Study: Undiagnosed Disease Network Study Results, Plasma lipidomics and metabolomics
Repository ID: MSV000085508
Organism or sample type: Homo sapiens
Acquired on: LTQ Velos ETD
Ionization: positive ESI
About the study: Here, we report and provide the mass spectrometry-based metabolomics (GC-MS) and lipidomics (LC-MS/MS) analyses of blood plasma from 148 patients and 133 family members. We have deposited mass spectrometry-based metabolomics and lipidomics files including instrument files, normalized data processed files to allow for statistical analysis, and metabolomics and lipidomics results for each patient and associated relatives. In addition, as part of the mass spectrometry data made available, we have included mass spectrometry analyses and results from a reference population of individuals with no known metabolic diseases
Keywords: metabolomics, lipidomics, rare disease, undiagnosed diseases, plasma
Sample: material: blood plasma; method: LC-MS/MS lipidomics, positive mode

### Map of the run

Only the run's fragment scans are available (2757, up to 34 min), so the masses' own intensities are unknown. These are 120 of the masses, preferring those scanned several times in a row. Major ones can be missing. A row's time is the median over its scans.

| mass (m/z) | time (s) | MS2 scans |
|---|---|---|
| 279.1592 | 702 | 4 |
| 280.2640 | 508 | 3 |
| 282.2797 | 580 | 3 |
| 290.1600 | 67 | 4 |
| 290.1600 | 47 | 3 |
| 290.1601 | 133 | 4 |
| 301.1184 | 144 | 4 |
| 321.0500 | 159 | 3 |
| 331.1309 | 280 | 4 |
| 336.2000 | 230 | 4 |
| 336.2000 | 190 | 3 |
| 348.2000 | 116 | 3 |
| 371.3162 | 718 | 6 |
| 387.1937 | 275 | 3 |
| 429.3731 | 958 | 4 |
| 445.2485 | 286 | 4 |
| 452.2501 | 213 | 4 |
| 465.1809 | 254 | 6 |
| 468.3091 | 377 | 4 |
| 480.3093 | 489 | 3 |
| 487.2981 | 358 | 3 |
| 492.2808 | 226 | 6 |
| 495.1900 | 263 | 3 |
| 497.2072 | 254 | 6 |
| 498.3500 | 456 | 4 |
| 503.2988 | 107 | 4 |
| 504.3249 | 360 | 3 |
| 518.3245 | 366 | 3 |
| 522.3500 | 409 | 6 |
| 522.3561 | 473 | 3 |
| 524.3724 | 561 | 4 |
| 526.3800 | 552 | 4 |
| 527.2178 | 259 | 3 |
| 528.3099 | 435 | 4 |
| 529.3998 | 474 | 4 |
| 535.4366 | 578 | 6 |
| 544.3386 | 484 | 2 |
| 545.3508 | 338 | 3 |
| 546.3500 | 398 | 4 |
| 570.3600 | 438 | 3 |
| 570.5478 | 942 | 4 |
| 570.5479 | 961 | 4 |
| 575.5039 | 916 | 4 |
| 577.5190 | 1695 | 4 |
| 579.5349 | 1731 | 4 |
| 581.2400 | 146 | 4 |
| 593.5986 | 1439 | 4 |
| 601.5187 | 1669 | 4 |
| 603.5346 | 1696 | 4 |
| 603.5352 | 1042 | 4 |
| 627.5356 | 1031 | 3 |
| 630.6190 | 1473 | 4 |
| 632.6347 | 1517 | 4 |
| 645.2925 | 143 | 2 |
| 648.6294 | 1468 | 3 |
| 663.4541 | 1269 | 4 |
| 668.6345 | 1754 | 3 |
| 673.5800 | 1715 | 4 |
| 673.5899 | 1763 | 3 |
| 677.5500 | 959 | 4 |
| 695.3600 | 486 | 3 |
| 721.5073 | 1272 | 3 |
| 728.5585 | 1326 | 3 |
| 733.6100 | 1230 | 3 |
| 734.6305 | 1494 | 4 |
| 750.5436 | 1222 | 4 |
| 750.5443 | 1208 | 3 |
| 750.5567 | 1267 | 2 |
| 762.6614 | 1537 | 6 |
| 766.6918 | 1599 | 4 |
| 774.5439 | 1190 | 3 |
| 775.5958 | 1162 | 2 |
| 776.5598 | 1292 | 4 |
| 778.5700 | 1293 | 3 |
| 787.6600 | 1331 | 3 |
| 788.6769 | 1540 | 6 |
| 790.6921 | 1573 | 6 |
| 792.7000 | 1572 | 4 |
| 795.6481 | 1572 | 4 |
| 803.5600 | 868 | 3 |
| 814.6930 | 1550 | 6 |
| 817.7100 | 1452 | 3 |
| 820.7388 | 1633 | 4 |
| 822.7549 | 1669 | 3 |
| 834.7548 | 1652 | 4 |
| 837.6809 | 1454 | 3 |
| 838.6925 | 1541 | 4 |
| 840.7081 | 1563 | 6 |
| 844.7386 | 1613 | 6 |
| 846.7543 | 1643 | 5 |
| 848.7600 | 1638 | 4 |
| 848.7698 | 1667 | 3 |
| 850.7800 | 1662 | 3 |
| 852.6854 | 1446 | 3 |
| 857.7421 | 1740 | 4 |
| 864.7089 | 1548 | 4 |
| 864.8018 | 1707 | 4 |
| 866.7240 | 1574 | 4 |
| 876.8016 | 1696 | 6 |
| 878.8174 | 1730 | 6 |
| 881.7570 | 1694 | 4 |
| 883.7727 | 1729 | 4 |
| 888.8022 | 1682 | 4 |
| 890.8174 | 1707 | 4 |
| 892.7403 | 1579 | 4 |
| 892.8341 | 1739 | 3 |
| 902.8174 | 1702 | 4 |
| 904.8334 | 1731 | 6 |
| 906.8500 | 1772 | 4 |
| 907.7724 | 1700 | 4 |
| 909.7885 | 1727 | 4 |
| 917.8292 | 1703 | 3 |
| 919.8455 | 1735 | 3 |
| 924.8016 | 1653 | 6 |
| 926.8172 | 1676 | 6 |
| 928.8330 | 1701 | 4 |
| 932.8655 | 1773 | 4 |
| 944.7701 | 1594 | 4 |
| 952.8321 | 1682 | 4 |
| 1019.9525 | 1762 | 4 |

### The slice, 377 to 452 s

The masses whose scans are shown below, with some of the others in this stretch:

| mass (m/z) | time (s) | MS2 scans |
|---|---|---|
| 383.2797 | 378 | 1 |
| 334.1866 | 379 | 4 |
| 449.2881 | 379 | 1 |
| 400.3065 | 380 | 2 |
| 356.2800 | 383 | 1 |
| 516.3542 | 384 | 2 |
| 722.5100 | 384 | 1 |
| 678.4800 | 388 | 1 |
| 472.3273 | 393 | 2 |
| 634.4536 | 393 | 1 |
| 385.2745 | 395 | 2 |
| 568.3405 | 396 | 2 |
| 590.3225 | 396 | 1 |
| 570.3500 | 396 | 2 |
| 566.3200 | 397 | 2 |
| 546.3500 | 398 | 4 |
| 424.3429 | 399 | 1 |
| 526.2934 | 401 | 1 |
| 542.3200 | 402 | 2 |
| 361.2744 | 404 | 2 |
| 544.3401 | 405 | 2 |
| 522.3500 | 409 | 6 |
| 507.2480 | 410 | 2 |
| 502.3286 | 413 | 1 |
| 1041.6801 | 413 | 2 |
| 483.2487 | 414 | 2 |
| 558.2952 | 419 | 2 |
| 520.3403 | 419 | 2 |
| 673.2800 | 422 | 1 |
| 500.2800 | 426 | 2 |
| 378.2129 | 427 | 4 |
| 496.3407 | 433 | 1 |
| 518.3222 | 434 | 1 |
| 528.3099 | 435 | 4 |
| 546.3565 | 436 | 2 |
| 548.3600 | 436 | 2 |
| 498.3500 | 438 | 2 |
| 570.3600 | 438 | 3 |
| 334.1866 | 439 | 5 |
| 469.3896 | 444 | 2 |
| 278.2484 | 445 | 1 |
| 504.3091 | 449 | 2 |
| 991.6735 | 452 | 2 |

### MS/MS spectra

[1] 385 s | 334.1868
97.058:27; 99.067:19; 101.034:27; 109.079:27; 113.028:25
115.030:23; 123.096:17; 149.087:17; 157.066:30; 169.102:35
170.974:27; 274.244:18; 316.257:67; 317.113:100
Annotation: Ion formula C15H28NO7+; adduct and structure open. A better scan would help confirm this. Much of the strong signal is not assigned to this ion.

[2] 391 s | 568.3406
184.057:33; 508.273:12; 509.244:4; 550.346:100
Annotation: Ion formula C30H51NO7P+; adduct and structure open. A better scan would help confirm this. Much of the strong signal is not assigned to this ion.

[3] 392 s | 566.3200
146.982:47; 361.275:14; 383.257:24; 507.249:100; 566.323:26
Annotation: Probably LPC 20:4, C28H50NO7P, as [M+Na]+. (p = 0.85).
Annotated peaks:
146.982 = C2H5NaO4P+
361.275 = C23H37O3+
507.249 = C25H41NaO7P+ (C3H9N lost)
566.323 = precursor

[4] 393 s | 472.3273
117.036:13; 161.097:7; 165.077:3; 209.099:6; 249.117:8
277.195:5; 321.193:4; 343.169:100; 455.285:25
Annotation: Ion formula C25H46NO7+; adduct and structure open. A better scan would help confirm this. Much of the strong signal is not assigned to this ion.

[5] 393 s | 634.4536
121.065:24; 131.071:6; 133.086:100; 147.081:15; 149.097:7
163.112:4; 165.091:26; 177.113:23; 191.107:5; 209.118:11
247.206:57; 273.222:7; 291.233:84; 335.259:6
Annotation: [M+NH4]+ of C33H60O10; best candidate, uncertain: Nonoxynol-9, CCCCCCCCCc1ccc(OCCOCCOCCOCCOCCOCCOCCOCCOCCO)cc1. (p = 0.52). Class: Phenol ethers.
Chance of each structure for C33H60O10 [M+NH4]+:
Nonoxynol-9, CCCCCCCCCc1ccc(OCCOCCOCCOCCOCCOCCOCCOCCOCCO)cc1: 52%
CCC(C)CCC(CC)c1ccc(OCCOCCOCCOCCOCCOCCOCCOCCOCCO)cc1: 7%
CCC(C)CC(C)(CC)c1ccc(OCCOCCOCCOCCOCCOCCOCCOCCOCCO)cc1: 6%
CCCCCCC(C)(C)c1ccc(OCCOCCOCCOCCOCCOCCOCCOCCOCCO)cc1: 5%
other: 30%
Annotated peaks:
121.065 = C8H9O+
131.071 = C6H11O3+
133.086 = C6H13O3+
147.081 = C10H11O+
149.097 = C10H13O+
163.112 = C11H15O+
165.091 = C10H13O2+
177.113 = C8H17O4+
191.107 = C12H15O2+
209.118 = C12H17O3+
247.206 = C17H27O+
273.222 = C19H29O+
291.233 = C19H31O2+
335.259 = C21H35O3+

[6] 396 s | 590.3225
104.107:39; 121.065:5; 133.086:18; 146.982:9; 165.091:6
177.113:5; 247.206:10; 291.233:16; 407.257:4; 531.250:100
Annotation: Tentatively the lipid LPC 22:6 (C30H50NO7P, [M+Na]+). (p = 0.64).
Annotated peaks:
104.107 = C5H14NO+
121.065 = C8H9O+
146.982 = C2H5NaO4P+
165.091 = C10H13O2+
247.206 = C17H27O+
291.233 = C19H31O2+
531.250 = C27H41NaO7P+ (C3H9N lost)

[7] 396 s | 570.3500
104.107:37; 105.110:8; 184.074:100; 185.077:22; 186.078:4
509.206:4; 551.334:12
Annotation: Tentatively the lipid LPC 22:6 (C30H50NO7P, [M+H]+). What was isolated is the M+2 isotope of that ion. (p = 0.53)

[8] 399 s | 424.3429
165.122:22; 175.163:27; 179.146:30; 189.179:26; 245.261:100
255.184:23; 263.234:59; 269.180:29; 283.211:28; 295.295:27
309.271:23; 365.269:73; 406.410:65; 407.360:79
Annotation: Best ion formula, uncertain: C25H46NO4+. A better scan would help confirm this.

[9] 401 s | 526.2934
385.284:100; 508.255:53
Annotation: Best ion formula, uncertain: C27H45NO7P+. A better scan would help confirm this.

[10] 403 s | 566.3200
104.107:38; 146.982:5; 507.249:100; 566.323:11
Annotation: Probably LPC 20:4, C28H50NO7P, as [M+Na]+. (p = 0.89).
Annotated peaks:
104.107 = C5H14NO+
146.982 = C2H5NaO4P+
507.249 = C25H41NaO7P+ (C3H9N lost)
566.323 = precursor

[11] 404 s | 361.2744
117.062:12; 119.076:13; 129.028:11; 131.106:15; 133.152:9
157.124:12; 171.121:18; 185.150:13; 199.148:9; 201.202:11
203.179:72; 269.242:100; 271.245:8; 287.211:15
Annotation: Best ion formula, uncertain: C23H37O3+. Much of the strong signal is not assigned to this ion.

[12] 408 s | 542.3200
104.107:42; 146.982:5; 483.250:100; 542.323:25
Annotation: Ion C26H50NNaO7P+, likely [M+Na]+ of C26H50NO7P; structure open. (p = 0.96). Class: Glycerophospholipids.
Annotated peaks:
104.107 = C5H14NO+
146.982 = C2H5NaO4P+
483.250 = C23H41NaO7P+ (C3H9N lost)
542.323 = precursor

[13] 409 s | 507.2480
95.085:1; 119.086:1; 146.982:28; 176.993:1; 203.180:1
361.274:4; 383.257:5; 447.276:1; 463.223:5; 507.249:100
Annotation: Best ion formula, uncertain: C25H41NaO7P+. (p = 0.59).
Chance of each structure for C25H41O7P [M+Na]+:
CCCCCC=CCC=CCC=CCC=CCCCC(=O)OCC(O)COP1(=O)OCCO1 (in silico): 7%
CCCCCC=CCC=CCC=CCC=CCCCC(=O)OC(CO)COP1(=O)OCCO1 (in silico): 3%
other: 90%
Annotated peaks:
119.086 = C9H11+
146.982 = C2H5NaO4P+
361.274 = C23H37O3+
383.257 = C23H36NaO3+
463.223 = C23H37NaO6P+ (C2H4O lost)
507.249 = precursor

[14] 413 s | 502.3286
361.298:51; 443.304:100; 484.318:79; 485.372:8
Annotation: Best ion formula, uncertain: C28H44N3O5+. (p = 0.50).
Annotated peaks:
361.298 = C23H39NO2+•
443.304 = C27H41NO4+•
484.318 = C28H42N3O4+ (H2O lost)

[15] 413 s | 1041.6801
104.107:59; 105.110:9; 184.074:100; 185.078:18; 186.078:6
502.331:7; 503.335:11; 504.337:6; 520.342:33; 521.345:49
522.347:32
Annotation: Best ion formula, uncertain: C52H101N2O14P2+. What was isolated is the M+2 isotope of that ion. (p = 0.76)

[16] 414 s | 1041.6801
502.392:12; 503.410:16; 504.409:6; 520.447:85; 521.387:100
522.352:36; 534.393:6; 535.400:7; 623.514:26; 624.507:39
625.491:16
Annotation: Best ion formula, uncertain: C52H101N2O14P2+. What was isolated is the M+2 isotope of that ion.

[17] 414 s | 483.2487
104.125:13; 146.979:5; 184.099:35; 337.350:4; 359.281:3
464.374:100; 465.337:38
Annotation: Best ion formula, uncertain: C23H41NaO7P+. This ion alone may not settle the call. Much of the strong signal is not assigned to this ion.

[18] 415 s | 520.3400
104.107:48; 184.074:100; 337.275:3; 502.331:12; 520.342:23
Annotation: Level 3: LPC 18:2 | C26H50NO7P | [M+H]+.
Annotated peaks:
104.107 = C5H14NO+
184.074 = C5H15NO4P+
502.331 = C26H49NO6P+ (H2O lost)
520.342 = precursor

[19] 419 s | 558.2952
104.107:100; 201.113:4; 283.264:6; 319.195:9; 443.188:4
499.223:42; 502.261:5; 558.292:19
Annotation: Comes out with scan 18, and the two masses fit one molecule, C26H50NO7P, as [M+H]+ there and [M+K]+ here. Tentatively the lipid LPC 18:2 (C26H50NO7P, [M+K]+). This ion alone may not settle the call. (p = 0.55).
Annotated peaks:
104.107 = C5H14NO+
201.113 = C10H17O4+
283.264 = C18H35O2+
499.223 = C23H41KO7P+ (C3H9N lost)
558.292 = precursor

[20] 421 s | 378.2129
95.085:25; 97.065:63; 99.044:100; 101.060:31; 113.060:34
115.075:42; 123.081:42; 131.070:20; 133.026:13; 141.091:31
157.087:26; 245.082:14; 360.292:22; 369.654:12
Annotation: Best ion formula, uncertain: C17H32NO8+. This spectrum alone may not be enough to confirm it. (p = 0.67).
Annotated peaks:
95.085 = C7H11+
97.065 = C6H9O+
99.044 = C5H7O2+
101.060 = C5H9O2+
113.060 = C6H9O2+
115.075 = C6H11O2+
123.081 = C8H11O+
131.070 = C6H11O3+
141.091 = C8H13O2+
157.087 = C8H13O3+

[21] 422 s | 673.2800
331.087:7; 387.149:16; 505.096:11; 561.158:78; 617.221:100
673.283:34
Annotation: Formula candidates: C26H51NaO16P+, score 0.09.

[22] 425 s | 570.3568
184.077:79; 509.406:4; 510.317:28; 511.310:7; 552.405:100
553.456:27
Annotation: Ion formula C30H53NO7P+; adduct and structure open. A better scan would help confirm this. Much of the strong signal is not assigned to this ion.

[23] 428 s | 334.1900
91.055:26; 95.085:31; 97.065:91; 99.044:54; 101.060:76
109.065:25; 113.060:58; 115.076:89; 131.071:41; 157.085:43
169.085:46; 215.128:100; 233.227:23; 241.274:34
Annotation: Low-mass fragments fit 131.071 C6H11O3+, 115.076 C6H11O2+, 113.060 C6H9O2+, 109.065 C7H9O+, 101.060 C5H9O2+, 99.044 C5H7O2+, 95.085 C7H11+, 91.055 C7H7+. Possible markers: 91.055 (benzyl or tropylium).

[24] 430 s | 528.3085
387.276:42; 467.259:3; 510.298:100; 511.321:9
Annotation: Probably LPE 22:5, C27H46NO7P, as [M+H]+. A better scan would help confirm this. (p = 0.78).
Annotated peaks:
510.298 = C27H45NO6P+ (H2O lost)

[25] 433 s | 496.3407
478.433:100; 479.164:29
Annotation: Best ion formula, uncertain: C24H51NO7P+. Much of the strong signal is not assigned to this ion.

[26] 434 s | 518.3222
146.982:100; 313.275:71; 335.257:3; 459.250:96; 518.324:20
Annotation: Tentatively the lipid LPC 16:0 (C24H50NO7P, [M+Na]+). (p = 0.64).
Annotated peaks:
146.982 = C2H5NaO4P+
313.275 = C19H37O3+
459.250 = C21H41NaO7P+ (C3H9N lost)
518.324 = precursor

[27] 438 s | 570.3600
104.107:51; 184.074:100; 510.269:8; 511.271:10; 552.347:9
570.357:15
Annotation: Formula candidates: C37H48NO4+, score 0.52. If C37H48NO4+: assigned product ions: 552.347 C37H46NO3+, 104.107 C5H14NO+.

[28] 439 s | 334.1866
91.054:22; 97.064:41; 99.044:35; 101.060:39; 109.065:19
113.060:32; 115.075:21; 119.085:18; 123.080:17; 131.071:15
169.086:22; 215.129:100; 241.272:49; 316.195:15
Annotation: Ion C15H28NO7+, likely [M+NH4]+ of C15H24O7; structure open. A better scan would help confirm this. (p = 0.74).
Annotated peaks:
91.054 = C7H7+
97.064 = C6H9O+
99.044 = C5H7O2+
101.060 = C5H9O2+
109.065 = C7H9O+
113.060 = C6H9O2+
115.075 = C6H11O2+
119.085 = C9H11+
123.080 = C8H11O+
131.071 = C6H11O3+
169.086 = C9H13O3+
215.129 = C11H19O4+

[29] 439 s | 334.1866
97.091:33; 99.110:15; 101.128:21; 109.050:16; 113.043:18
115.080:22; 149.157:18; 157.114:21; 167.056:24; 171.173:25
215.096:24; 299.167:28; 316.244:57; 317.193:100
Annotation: Ion formula C15H28NO7+; adduct and structure open. A better scan would help confirm this. Much of the strong signal is not assigned to this ion.

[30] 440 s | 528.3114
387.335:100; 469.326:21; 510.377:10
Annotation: Ion formula C27H47NO7P+; adduct and structure open. A better scan would help confirm this.

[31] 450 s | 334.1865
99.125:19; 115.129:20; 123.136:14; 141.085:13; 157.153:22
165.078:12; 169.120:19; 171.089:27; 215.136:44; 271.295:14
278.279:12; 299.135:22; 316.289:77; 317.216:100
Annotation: Ion formula C15H28NO7+; adduct and structure open. A better scan would help confirm this.

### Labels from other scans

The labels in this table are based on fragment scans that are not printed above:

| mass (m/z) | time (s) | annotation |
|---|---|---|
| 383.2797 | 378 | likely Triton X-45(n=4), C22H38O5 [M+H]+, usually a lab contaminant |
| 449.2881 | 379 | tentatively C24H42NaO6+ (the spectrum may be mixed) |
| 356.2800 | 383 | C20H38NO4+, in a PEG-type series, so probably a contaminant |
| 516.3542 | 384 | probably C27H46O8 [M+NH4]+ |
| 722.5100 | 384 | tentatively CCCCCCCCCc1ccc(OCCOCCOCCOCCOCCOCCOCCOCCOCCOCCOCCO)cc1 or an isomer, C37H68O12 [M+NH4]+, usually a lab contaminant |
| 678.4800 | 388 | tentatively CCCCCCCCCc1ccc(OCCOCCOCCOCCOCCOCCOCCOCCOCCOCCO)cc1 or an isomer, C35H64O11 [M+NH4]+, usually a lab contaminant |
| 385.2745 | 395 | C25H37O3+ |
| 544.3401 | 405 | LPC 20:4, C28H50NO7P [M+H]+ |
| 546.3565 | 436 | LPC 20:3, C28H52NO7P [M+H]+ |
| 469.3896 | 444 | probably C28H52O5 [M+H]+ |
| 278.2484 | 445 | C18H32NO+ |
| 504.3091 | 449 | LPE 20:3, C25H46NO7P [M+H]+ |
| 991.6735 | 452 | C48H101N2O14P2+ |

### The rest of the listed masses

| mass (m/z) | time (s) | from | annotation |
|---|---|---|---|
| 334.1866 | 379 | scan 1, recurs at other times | probably C15H28NO7+ (the spectrum may be mixed) (perhaps background, or a peak's tail) |
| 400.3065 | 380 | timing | probably [M+NH4]+ of the molecule that gives 383.2797 (likely Triton X-45(n=4)), usually a lab contaminant |
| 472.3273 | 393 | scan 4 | probably C25H46NO7+ (the spectrum may be mixed) |
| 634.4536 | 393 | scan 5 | tentatively Nonoxynol-9, C33H60O10 [M+NH4]+, usually a lab contaminant |
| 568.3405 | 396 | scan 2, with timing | probably [M+H]+ of the molecule that gives 590.3225 (tentatively LPC 22:6) |
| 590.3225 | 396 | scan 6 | tentatively LPC 22:6, C30H50NO7P [M+Na]+ |
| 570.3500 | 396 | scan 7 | perhaps an isotope peak of C30H51NO7P+ |
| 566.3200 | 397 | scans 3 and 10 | likely LPC 20:4, C28H50NO7P [M+Na]+ |
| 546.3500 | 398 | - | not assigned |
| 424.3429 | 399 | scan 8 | tentatively C25H46NO4+ |
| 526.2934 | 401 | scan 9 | tentatively C27H45NO7P+ |
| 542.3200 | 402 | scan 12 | probably C26H50NO7P [M+Na]+ |
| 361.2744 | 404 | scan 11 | tentatively C23H37O3+ (the spectrum may be mixed) |
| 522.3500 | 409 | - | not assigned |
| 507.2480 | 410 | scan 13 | tentatively C25H41NaO7P+ |
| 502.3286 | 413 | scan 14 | tentatively C28H44N3O5+ |
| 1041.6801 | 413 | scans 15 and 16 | perhaps an isotope peak of C52H101N2O14P2+ |
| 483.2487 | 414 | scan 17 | tentatively C23H41NaO7P+ (the spectrum may be mixed) |
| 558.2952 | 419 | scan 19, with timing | probably [M+K]+ of the molecule that gives 520.3403 (LPC 18:2) |
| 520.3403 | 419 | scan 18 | LPC 18:2, C26H50NO7P [M+H]+ |
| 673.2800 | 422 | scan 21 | not assigned |
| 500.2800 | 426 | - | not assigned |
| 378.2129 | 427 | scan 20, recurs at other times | tentatively C17H32NO8+ (perhaps background, or a peak's tail) |
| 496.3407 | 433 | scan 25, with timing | probably [M+H]+ of the molecule that gives 518.3222 (tentatively LPC 16:0) |
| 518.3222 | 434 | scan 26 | tentatively LPC 16:0, C24H50NO7P [M+Na]+ |
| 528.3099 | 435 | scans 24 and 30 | likely LPE 22:5, C27H46NO7P [M+H]+ |
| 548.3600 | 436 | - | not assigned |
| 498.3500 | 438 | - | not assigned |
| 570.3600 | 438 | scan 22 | probably C30H53NO7P+ (the spectrum may be mixed) |
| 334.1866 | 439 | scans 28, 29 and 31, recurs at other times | probably C15H24O7 [M+NH4]+ (perhaps background, or a peak's tail) |

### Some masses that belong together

- At 378 s, 2 masses probably come from one molecule, likely Triton X-45(n=4) (C22H38O5), usually a lab contaminant: 383.2797 [M+H]+ and 400.3065 [M+NH4]+.
- At 396 s, 2 masses probably come from one molecule, tentatively LPC 22:6 (C30H50NO7P): 590.3225 [M+Na]+ and 568.3405 [M+H]+.
- At 419 s, 2 masses probably come from one molecule, LPC 18:2 (C26H50NO7P): 520.3403 [M+H]+ and 558.2952 [M+K]+.
- At 434 s, 2 masses probably come from one molecule, tentatively LPC 16:0 (C24H50NO7P): 518.3222 [M+Na]+ and 496.3407 [M+H]+.